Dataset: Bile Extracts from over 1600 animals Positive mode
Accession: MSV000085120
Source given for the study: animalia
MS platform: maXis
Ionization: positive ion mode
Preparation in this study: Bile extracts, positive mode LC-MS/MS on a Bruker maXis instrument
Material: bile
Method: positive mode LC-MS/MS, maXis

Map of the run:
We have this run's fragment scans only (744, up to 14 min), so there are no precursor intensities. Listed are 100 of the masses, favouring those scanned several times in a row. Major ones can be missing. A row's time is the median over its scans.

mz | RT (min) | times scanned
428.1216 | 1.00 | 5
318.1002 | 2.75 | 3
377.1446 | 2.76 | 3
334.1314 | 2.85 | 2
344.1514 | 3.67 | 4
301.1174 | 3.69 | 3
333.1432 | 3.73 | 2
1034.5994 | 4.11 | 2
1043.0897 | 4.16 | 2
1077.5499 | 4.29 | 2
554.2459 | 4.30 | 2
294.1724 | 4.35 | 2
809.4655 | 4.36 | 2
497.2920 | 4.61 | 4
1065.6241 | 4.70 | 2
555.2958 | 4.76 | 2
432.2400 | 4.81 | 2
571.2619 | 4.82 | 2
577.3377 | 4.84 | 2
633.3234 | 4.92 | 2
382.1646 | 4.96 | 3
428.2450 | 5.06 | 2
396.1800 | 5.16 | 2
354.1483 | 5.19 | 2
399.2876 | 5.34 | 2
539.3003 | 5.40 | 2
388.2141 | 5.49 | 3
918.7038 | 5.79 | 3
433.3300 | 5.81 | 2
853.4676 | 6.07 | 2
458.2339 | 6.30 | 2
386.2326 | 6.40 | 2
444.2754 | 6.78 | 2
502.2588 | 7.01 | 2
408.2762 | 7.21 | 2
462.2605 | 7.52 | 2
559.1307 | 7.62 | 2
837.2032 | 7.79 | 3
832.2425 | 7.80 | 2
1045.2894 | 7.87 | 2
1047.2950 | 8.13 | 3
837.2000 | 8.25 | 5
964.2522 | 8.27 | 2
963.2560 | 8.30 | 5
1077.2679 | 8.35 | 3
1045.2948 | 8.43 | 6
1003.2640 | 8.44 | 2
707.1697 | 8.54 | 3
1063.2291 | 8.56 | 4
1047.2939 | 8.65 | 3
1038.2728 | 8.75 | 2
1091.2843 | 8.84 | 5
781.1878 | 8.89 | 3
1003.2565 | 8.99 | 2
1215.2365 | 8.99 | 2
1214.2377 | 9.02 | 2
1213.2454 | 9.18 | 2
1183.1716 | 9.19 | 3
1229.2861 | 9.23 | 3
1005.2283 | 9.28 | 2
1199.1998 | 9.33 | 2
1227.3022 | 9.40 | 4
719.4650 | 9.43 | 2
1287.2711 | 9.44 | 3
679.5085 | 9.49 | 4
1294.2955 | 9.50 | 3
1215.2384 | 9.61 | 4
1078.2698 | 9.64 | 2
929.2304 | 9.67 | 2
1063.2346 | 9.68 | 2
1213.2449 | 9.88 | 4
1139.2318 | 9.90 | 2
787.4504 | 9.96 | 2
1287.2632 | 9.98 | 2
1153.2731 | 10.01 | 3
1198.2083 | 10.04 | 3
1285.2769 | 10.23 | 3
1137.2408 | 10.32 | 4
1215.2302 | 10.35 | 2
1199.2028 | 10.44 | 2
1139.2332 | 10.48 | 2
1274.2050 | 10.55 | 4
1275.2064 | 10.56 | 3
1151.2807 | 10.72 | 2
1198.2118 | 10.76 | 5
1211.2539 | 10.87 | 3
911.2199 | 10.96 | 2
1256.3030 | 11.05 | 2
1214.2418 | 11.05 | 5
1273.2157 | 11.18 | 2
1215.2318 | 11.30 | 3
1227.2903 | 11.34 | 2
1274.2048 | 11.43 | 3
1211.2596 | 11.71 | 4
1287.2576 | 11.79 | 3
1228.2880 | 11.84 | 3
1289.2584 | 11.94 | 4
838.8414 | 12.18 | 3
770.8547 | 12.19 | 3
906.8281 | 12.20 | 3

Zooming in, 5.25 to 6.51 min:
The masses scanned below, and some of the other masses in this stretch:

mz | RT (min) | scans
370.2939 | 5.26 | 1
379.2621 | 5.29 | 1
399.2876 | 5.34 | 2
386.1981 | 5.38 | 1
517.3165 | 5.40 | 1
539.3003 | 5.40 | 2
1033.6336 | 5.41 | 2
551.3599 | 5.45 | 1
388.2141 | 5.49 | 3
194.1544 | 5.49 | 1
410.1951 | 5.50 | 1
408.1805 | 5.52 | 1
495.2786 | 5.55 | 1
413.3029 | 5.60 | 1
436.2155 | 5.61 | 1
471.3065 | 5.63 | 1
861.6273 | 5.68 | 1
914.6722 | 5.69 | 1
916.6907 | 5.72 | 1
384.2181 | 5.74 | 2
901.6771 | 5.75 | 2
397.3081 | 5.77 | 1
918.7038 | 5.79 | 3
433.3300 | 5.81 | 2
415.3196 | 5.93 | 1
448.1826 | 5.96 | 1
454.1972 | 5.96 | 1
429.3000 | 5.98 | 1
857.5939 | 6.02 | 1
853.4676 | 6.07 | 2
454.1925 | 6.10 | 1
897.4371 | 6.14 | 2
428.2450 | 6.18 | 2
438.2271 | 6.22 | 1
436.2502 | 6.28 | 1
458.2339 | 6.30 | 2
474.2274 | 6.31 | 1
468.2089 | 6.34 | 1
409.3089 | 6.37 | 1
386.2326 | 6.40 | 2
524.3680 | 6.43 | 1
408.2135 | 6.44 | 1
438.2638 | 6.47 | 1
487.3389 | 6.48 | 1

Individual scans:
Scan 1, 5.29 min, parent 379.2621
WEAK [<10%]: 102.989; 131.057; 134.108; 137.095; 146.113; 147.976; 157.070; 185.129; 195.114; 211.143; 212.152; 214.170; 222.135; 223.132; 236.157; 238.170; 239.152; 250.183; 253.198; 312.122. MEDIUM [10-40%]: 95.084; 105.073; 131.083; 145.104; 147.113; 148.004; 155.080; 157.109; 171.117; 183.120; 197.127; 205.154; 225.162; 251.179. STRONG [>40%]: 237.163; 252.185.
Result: Tentative composition C26H35O2+.

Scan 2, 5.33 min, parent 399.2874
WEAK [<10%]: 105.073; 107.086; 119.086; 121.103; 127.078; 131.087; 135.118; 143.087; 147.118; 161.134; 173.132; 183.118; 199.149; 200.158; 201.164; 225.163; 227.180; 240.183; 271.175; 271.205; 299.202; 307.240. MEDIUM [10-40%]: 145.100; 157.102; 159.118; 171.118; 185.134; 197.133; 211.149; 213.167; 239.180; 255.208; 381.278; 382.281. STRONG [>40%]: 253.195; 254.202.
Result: [M+H-2H2O]+ of C26H42O5; best candidate, uncertain: CC(CC=CCC(=O)O)C1CCC2C3C(O)CC4CC(O)CCC4(C)C3CC(O)C12C. Estimated probability 0.57. Likely class: Steroids and steroid derivatives. This scan alone may not settle the call.
Structure candidates for C26H42O5 [M+H-2H2O]+, most likely first:
- CC(CC=CCC(=O)O)C1CCC2C3C(O)CC4CC(O)CCC4(C)C3CC(O)C12C: 57%
- C=CC1(O)CC2CC(O)CCC2(C)C2CC(O)C3(C)C(C(C)CCC(=O)O)CCC3C21: 6%
- something else: 37%
Fragment ions:
- 381.278 C26H37O2+ loss of H2O
- 307.240 C23H31+ loss of C3H8O3
- 299.202 C20H27O2+
- 271.205 C19H27O+
- 254.202 C19H26+•
- 253.195 C19H25+
- 239.180 C18H23+
- 227.180 C17H23+
- 225.163 C17H21+
- 211.149 C16H19+
- 201.164 C15H21+
- 173.132 C13H17+
- 145.100 C11H13+
- 135.118 C10H15+
- 119.086 C9H11+
- 107.086 C8H11+

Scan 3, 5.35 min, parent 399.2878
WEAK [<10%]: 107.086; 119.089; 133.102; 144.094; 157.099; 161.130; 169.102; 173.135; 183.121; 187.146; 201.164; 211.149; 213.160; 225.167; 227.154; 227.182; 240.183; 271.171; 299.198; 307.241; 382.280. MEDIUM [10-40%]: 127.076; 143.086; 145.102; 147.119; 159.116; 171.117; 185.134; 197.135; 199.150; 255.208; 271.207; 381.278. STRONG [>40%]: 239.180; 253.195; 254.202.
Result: [M+H-2H2O]+ of C26H42O5; best candidate, uncertain: CC(CC=CCC(=O)O)C1CCC2C3C(O)CC4CC(O)CCC4(C)C3CC(O)C12C. This scan alone may not settle the call. Estimated probability 0.57.
Structure candidates for C26H42O5 [M+H-2H2O]+, most likely first:
- CC(CC=CCC(=O)O)C1CCC2C3C(O)CC4CC(O)CCC4(C)C3CC(O)C12C: 57%
- C=CC1(O)CC2CC(O)CCC2(C)C2CC(O)C3(C)C(C(C)CCC(=O)O)CCC3C21: 6%
- something else: 37%
Fragment ions:
- 381.278 C26H37O2+ loss of H2O
- 307.241 C23H31+ loss of C3H8O3
- 254.202 C19H26+•
- 253.195 C19H25+
- 239.180 C18H23+
- 211.149 C16H19+
- 201.164 C15H21+
- 171.117 C13H15+
- 159.116 C12H15+
- 107.086 C8H11+

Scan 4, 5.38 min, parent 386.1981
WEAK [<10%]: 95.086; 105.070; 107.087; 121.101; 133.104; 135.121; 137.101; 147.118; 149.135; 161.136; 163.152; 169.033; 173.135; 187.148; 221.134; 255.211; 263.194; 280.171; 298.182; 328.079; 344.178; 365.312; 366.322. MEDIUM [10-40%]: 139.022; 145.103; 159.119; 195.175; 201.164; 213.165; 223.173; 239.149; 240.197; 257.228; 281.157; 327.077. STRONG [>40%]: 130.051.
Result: Tentative composition C19H32NO5S+.

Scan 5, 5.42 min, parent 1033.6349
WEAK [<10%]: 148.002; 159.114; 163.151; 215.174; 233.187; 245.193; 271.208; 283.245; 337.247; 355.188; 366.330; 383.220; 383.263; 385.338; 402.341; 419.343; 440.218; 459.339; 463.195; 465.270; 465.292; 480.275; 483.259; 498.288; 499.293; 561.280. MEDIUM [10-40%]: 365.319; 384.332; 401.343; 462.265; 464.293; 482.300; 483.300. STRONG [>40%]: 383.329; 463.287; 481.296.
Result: Tentative composition C54H97O14S2+. Estimated probability 0.83.
Fragment ions:
- 383.329 C27H43O+
- 365.319 C27H41+
- 355.188 C22H27O4+

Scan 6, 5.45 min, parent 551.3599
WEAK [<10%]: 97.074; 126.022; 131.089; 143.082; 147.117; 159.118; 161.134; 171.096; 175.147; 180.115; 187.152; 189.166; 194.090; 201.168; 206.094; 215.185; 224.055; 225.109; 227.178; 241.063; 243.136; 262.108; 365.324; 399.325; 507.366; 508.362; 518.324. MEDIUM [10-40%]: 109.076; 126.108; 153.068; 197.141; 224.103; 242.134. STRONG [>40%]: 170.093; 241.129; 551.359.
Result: Small ions: 147.117 C11H15+, 109.076 C6H9N2+. No formula scored well. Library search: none.

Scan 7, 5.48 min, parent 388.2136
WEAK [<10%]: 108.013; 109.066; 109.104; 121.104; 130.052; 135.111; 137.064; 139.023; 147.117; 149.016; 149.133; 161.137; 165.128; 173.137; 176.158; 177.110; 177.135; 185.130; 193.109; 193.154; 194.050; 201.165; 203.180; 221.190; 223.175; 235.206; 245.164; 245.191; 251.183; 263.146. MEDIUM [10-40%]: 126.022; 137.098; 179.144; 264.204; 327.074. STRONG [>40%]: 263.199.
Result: Tentative composition C19H34NO5S+. Estimated probability 0.67.
Fragment ions:
- 263.199 C17H27O2+
- 263.146 C16H23OS+
- 245.191 C17H25O+
- 235.206 C16H27O+
- 221.190 C15H25O+
- 165.128 C11H17O+
- 149.133 C11H17+
- 147.117 C11H15+
- 126.022 C2H8NO3S+

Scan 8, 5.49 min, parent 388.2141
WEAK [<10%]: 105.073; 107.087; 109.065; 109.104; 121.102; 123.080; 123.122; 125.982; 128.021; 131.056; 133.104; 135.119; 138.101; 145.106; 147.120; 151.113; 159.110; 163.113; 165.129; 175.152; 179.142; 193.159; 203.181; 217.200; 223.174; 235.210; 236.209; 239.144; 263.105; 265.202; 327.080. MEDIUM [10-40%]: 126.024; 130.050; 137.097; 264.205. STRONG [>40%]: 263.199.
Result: Tentative composition C19H34NO5S+. Estimated probability 0.67.
Fragment ions:
- 263.199 C17H27O2+
- 193.159 C13H21O+
- 179.142 C12H19O+
- 147.120 C8H19S+
- 130.050 C5H8NO3+

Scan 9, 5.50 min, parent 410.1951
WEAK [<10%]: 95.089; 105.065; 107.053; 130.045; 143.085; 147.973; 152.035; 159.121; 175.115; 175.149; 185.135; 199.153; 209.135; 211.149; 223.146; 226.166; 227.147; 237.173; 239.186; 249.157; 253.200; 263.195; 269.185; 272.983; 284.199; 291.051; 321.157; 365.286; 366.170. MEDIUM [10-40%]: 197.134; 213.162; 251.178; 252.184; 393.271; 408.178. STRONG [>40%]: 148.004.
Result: Small ions: 143.085 C11H11+, 105.065 C3H9N2O2+. No formula scored well. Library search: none.

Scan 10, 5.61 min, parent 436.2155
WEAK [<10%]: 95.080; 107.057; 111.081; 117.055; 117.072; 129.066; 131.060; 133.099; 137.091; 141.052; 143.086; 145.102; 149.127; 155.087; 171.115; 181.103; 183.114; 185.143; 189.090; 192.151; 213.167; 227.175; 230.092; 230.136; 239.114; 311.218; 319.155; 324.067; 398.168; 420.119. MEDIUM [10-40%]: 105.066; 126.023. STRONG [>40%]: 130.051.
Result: Small ions: 143.086 C11H11+, 131.060 C8H7N2+, 111.081 C7H11O+, 105.066 C3H9N2O2+. No formula scored well. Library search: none.

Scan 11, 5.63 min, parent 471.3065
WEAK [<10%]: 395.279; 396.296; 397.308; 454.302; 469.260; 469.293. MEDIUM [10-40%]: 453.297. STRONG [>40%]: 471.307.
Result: Likely formula C27H44O5 ([M+Na]+, ion C27H44NaO5+). Estimated probability 0.93.
Fragment ions:
- 471.307 precursor
- 453.297 C27H42NaO4+ loss of H2O
- 397.308 C25H42NaO2+ loss of C2H2O3
- 395.279 C23H39O5+ loss of C4H5Na

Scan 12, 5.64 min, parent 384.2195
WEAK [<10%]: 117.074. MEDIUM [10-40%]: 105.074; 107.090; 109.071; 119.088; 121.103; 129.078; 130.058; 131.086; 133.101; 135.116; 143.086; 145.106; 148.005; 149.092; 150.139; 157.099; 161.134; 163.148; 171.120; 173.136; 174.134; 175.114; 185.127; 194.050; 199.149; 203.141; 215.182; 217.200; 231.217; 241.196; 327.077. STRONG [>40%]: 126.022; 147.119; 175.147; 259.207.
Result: Small ions: 163.148 C12H19+, 149.092 C5H13N2O3+, 143.086 C11H11+, 135.116 C10H15+, 133.101 C10H13+, 131.086 C10H11+. No formula scored well. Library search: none.

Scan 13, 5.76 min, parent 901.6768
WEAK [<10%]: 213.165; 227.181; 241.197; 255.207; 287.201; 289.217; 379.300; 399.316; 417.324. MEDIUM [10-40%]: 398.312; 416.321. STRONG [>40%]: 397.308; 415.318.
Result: Ion formula C54H93O10+; adduct and structure open. Estimated probability 0.98.
Fragment ions:
- 415.318 C27H43O3+
- 397.308 C27H41O2+

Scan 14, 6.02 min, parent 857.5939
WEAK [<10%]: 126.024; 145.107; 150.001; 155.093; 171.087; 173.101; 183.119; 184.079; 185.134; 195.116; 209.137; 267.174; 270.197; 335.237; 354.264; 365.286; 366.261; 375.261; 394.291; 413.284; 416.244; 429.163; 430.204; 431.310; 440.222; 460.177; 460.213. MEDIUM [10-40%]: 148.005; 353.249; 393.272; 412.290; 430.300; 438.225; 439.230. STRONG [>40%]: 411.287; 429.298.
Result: Tentative composition C54H81O8+. This ion alone may not settle the call. Estimated probability 0.73.
Fragment ions:
- 438.225 C23H34O8+•
- 429.298 C27H41O4+
- 413.284 C30H37O+
- 411.287 C27H39O3+
- 353.249 C24H33O2+

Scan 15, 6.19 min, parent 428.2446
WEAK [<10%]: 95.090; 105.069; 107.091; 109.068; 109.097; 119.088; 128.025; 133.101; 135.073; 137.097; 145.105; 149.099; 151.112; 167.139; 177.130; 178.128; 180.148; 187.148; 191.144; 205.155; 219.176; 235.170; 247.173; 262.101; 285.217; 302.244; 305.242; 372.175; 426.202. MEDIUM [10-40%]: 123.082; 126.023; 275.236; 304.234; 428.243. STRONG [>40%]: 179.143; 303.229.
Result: Tentative composition C22H38NO5S+.

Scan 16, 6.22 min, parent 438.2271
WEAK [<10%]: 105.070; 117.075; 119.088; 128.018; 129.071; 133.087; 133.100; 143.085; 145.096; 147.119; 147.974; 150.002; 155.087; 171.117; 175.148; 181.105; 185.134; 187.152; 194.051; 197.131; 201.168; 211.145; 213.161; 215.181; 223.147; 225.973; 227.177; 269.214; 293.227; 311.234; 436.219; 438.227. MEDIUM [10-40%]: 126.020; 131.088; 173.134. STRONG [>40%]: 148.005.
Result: Small ions: 171.117 C13H15+, 145.096 C6H13N2O2+, 143.085 C11H11+, 133.100 C10H13+, 105.070 C8H9+. No formula scored well. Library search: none.

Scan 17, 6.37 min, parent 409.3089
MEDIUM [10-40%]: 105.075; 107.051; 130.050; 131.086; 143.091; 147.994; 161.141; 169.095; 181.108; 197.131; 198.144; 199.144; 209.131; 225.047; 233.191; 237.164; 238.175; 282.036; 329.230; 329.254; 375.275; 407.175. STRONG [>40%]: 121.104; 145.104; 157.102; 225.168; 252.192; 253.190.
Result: Small ions: 157.102 C12H13+, 131.086 C10H11+, 130.050 C5H8NO3+. No formula scored well. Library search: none.

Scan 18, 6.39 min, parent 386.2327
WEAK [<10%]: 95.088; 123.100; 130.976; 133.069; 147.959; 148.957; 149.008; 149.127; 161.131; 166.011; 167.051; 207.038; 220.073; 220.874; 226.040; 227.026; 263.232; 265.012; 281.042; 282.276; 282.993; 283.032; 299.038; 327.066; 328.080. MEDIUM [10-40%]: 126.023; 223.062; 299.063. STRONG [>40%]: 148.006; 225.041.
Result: [M+Na]+ of C18H37NO4S; a weak lead is Tau-C16:0, CCCCCCCCCCCCCCCC(=O)NCCS(=O)(=O)O or something close to it.

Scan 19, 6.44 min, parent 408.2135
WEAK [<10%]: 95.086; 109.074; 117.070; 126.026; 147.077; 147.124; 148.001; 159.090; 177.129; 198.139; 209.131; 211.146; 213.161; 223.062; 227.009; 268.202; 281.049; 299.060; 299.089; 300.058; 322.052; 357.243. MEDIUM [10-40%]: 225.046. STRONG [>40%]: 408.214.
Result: Comes out with scan 18, and together they fit one molecule, C18H37NO4S, as [M+Na]+ there and [M+2Na-H]+ here. Without that clue: Small ions: 159.090 C10H11N2+, 147.124 C5H15N4O+, 117.070 C9H9+, 95.086 C7H11+. No formula scored well. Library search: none.

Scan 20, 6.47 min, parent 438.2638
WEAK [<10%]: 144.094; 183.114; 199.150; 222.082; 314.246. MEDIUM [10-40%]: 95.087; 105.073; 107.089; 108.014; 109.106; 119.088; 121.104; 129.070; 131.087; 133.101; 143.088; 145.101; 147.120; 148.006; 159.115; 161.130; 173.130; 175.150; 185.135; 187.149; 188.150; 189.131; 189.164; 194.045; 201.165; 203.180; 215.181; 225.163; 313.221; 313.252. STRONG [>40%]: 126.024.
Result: Small ions: 145.101 C11H13+, 133.101 C10H13+, 129.070 C10H9+. No formula scored well. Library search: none.

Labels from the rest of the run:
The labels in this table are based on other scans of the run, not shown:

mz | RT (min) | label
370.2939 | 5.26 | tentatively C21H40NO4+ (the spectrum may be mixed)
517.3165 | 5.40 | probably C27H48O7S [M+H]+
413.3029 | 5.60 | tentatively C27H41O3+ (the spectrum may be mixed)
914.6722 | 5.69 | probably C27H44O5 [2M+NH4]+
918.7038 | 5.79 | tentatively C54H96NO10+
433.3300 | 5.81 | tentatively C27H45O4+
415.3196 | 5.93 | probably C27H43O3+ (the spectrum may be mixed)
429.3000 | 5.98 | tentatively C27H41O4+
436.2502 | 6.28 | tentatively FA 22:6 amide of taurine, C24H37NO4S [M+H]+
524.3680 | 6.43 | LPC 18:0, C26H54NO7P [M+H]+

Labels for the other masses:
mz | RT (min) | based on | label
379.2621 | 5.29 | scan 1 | tentatively C26H35O2+
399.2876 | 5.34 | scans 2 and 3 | tentatively CC(CC=CCC(=O)O)C1CCC2C3C(O)CC4CC(O)CCC4(C)C3CC(O)C12C, C26H42O5 [M+H-2H2O]+
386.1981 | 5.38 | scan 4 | tentatively C19H32NO5S+
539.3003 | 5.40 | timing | probably [M+Na]+ of the molecule that gives 517.3165 (C27H48O7S)
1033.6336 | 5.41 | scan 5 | tentatively C54H97O14S2+
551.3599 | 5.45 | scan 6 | unlabelled
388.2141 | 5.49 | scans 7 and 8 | tentatively C19H34NO5S+
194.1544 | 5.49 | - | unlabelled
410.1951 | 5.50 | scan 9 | unlabelled
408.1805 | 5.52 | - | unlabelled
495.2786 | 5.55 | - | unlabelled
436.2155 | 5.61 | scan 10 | unlabelled
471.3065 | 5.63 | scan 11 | probably C27H44O5 [M+Na]+
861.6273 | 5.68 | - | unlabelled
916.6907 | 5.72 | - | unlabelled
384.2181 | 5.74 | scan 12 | unlabelled
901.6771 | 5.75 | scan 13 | C54H93O10+
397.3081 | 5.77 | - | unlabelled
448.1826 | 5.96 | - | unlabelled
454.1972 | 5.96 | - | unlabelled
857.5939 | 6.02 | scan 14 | tentatively C54H81O8+
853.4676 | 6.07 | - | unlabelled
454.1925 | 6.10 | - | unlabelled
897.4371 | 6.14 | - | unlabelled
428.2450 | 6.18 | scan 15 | tentatively C22H38NO5S+
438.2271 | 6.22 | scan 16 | unlabelled
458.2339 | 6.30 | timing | probably [M+Na]+ of the molecule that gives 436.2502 (tentatively FA 22:6 amide of taurine)
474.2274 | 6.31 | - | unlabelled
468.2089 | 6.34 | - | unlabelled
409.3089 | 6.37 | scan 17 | unlabelled
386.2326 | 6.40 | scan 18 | tentatively Tau-C16:0 or an isomer, C18H37NO4S [M+Na]+
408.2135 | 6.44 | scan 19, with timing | probably [M+2Na-H]+ of the molecule that gives 386.2326 (tentatively Tau-C16:0 or an isomer)
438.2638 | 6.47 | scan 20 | unlabelled
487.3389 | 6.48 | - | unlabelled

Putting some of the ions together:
- At 5.40 min, 2 masses probably come from one molecule, C27H48O7S: 517.3165 [M+H]+ and 539.3003 [M+Na]+.
- At 6.28 min, 2 masses probably come from one molecule, tentatively FA 22:6 amide of taurine (C24H37NO4S): 436.2502 [M+H]+ and 458.2339 [M+Na]+.
- At 6.40 min, 2 masses probably come from one molecule, tentatively Tau-C16:0 or an isomer (C18H37NO4S): 386.2326 [M+Na]+ and 408.2135 [M+2Na-H]+.